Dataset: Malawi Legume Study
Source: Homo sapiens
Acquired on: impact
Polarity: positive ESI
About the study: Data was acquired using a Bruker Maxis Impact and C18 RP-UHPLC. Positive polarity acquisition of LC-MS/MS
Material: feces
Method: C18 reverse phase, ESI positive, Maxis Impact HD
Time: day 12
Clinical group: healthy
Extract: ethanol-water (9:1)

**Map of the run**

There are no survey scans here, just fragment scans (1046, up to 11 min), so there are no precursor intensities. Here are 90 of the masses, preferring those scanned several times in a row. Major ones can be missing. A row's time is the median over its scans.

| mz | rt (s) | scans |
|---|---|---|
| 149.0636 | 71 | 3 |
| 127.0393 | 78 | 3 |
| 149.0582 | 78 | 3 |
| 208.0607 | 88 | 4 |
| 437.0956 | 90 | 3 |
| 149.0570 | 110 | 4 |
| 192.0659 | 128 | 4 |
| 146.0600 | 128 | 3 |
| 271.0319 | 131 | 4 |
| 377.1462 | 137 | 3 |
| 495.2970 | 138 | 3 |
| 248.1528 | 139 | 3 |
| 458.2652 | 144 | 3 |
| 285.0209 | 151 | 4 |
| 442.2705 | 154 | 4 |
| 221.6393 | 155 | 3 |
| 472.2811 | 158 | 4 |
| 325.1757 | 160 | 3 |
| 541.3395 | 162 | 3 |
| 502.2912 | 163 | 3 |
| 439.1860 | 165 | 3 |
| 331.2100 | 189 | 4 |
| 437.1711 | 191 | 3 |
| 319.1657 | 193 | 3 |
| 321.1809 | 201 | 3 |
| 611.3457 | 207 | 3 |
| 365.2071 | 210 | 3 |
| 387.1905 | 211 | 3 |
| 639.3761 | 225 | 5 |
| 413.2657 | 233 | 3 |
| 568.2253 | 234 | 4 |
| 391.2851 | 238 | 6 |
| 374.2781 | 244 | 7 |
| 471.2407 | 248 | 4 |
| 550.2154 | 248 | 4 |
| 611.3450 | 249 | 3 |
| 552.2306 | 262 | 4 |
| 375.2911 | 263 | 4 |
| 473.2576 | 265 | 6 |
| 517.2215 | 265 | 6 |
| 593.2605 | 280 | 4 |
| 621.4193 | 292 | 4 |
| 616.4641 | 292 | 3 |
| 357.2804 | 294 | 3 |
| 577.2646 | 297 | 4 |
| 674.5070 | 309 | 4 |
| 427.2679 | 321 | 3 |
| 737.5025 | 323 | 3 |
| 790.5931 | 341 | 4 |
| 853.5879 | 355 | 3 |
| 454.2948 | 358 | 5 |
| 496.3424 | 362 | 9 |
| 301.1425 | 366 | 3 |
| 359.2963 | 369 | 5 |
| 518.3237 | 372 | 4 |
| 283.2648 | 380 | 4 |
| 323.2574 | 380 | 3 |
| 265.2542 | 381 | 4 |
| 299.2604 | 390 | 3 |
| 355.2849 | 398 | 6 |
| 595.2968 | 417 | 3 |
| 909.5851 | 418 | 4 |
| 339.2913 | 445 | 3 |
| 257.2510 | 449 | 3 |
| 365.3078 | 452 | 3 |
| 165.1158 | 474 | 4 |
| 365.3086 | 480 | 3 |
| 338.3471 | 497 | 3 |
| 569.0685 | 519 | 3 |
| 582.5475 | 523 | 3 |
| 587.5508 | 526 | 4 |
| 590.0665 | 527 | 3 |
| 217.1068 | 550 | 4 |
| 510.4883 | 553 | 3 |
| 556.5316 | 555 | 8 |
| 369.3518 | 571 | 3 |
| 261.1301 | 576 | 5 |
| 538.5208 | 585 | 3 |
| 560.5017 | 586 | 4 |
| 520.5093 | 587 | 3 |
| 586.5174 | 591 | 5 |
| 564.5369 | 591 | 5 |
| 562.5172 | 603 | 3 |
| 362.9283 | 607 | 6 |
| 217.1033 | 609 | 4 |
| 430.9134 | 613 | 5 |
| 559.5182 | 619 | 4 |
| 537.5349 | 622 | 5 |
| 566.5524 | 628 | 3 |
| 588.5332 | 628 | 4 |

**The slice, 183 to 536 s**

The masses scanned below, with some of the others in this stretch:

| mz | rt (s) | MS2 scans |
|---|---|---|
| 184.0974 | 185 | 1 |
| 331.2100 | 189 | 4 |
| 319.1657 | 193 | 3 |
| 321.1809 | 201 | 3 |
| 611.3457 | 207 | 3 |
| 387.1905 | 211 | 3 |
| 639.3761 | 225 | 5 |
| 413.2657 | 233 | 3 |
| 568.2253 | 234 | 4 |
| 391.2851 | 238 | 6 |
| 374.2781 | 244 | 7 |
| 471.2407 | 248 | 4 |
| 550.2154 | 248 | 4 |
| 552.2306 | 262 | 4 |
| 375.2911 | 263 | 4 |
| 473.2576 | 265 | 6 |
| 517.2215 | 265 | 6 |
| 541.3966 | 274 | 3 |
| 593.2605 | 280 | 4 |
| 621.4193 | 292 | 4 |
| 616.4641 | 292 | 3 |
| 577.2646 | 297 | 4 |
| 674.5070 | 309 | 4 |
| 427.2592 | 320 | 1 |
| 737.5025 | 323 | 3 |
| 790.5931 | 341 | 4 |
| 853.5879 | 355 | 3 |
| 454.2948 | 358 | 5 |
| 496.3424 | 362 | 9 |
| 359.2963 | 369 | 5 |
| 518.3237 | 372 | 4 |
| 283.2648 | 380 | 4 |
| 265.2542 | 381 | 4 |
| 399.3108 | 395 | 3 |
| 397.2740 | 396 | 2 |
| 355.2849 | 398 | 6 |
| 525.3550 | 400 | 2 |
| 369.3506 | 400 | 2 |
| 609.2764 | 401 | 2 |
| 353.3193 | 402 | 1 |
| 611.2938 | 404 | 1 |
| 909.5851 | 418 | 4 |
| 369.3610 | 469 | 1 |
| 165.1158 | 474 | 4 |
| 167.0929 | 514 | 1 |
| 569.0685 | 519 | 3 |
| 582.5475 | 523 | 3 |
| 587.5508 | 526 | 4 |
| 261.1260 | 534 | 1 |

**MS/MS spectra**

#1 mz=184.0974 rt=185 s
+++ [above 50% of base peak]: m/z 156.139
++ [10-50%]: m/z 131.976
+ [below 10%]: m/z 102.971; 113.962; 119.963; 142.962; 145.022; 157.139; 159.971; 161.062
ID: Best ion formula, uncertain: C9H14NO3+. Much of the strong signal is not assigned to this ion.

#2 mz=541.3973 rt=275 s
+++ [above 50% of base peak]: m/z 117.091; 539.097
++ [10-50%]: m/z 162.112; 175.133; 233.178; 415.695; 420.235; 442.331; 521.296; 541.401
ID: The ion is C27H57O10+. This scan alone may not settle the call. Much of the strong signal is not assigned to this ion.

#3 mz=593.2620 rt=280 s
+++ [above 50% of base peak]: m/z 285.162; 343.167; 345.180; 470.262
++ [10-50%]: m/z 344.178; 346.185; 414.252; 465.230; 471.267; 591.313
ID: Formula: undetermined. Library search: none.

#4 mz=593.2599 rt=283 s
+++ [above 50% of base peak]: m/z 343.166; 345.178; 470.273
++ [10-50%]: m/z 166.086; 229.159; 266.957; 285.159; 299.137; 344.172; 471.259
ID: Formula: undetermined. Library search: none.

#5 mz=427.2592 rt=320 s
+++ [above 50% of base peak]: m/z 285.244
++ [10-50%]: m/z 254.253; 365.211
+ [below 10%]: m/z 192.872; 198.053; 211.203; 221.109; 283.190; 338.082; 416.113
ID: Ranked ion formulas (unconfirmed): C25H35N2O4+, score 0.13. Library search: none.

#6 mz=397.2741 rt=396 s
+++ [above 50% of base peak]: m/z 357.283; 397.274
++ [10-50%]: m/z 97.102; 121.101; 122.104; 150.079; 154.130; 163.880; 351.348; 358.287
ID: Small ions: 97.102 C7H13+. Formula: undetermined. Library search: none.

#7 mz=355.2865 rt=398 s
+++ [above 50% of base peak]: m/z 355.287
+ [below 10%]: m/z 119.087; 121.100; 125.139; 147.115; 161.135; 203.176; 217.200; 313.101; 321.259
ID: Best ion formula, uncertain: C21H39O4+. This scan alone may not settle the call.

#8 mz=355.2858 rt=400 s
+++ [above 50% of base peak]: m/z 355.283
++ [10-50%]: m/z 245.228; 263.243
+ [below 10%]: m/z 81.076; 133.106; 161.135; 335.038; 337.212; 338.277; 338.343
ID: A weak lead: MG 18:2, C21H38O4, [M+H]+.

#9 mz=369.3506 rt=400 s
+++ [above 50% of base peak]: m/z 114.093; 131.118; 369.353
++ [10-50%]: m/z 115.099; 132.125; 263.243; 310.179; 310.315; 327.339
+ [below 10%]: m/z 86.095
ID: Neutral losses: C2H2O to 327.339. Small ions: 86.095 C5H12N+. Formula: undetermined. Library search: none.

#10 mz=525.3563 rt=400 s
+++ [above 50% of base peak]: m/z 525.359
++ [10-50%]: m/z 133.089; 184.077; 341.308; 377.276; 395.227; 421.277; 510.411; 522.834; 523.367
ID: Formula: undetermined. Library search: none.

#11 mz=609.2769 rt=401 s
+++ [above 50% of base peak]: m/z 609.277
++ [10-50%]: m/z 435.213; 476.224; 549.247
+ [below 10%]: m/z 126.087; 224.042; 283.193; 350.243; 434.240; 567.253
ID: Formula: undetermined. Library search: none.

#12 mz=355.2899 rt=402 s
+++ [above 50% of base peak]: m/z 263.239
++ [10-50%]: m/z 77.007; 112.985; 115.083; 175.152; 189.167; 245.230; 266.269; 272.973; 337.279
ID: Neutral losses: H2O to 337.279. Formula: undetermined. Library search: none.

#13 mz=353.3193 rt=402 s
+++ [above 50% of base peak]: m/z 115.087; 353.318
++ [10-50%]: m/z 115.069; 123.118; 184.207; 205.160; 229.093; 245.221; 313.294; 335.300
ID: Small ions: 115.087 C5H11N2O+. Ranked ion formulas (unconfirmed): C21H41N2O2+, score 0.09. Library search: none.

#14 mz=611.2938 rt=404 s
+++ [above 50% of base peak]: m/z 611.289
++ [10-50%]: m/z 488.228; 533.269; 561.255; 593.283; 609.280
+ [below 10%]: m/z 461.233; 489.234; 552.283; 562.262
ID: Neutral losses: H2O to 593.283. Formula: undetermined. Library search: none.

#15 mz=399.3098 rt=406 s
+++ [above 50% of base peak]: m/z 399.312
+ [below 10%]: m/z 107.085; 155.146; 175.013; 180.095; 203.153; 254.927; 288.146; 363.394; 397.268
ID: Best ion formula, uncertain: C21H44NaO5+. This ion alone may not settle the call.

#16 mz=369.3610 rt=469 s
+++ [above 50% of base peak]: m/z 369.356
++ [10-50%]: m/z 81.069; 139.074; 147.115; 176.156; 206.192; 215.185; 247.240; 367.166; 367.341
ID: Formula: undetermined. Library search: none.

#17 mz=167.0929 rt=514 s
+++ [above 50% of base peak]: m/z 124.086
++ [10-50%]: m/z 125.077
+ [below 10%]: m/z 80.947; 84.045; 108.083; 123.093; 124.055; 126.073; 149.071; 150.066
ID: Best ion formula, uncertain: C7H11N4O+. This scan alone may not settle the call. (p = 0.64).
Assigned peaks:
84.045 = C4H6NO+ (loss of C3H5N3)
124.086 = C6H10N3+ (loss of HNCO)
150.066 = C7H8N3O+ (loss of NH3)

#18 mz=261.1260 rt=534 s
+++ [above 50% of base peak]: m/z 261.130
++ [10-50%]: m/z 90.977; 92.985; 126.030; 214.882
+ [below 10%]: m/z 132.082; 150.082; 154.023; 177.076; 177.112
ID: Small ions: 132.082 C9H10N+. Formula: undetermined. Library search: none.

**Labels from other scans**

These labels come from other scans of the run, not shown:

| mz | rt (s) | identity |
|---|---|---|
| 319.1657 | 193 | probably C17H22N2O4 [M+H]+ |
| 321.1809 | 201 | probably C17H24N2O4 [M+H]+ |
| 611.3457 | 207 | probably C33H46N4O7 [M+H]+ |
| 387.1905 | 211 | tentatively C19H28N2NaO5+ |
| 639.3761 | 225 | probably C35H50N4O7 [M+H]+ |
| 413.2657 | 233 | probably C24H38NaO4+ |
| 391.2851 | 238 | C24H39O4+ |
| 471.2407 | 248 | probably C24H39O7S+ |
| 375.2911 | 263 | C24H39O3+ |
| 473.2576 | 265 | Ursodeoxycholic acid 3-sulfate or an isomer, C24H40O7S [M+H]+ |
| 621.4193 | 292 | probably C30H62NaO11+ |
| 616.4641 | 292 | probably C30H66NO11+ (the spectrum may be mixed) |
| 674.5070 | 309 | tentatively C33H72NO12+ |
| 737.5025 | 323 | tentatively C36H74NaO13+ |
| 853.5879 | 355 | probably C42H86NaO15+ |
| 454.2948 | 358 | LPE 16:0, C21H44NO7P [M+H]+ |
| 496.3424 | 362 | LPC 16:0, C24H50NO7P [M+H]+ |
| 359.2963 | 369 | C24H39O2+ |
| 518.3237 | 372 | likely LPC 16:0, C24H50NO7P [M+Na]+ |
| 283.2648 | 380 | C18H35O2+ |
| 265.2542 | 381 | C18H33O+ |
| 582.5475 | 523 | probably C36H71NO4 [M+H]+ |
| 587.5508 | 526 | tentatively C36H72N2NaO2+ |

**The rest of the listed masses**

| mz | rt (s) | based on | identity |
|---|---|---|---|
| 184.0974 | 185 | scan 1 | tentatively C9H14NO3+ (the spectrum may be mixed) |
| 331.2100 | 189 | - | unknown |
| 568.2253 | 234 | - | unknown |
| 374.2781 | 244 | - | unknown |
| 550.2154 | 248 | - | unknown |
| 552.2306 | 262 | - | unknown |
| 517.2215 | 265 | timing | probably [M+2Na-H]+ of the molecule that gives 473.2576 (Ursodeoxycholic acid 3-sulfate or an isomer) |
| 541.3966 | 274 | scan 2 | probably C27H57O10+ (the spectrum may be mixed) |
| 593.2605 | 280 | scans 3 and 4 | unknown |
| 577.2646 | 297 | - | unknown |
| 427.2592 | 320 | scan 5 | unknown |
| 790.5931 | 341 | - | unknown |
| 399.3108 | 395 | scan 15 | tentatively C21H44NaO5+ |
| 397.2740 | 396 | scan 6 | unknown |
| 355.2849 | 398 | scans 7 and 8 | tentatively MG 18:2, C21H38O4 [M+H]+ |
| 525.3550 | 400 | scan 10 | unknown |
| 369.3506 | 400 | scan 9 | unknown |
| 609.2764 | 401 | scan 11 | unknown |
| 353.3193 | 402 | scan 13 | unknown |
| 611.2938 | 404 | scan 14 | unknown |
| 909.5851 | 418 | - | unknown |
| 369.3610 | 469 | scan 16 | unknown |
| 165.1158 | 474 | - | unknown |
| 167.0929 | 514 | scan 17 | tentatively C7H11N4O+ |
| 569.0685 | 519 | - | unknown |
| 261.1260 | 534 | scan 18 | unknown |

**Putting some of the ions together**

- At 265 s, 2 masses probably come from one molecule, Ursodeoxycholic acid 3-sulfate or an isomer (C24H40O7S): 473.2576 [M+H]+ and 517.2215 [M+2Na-H]+.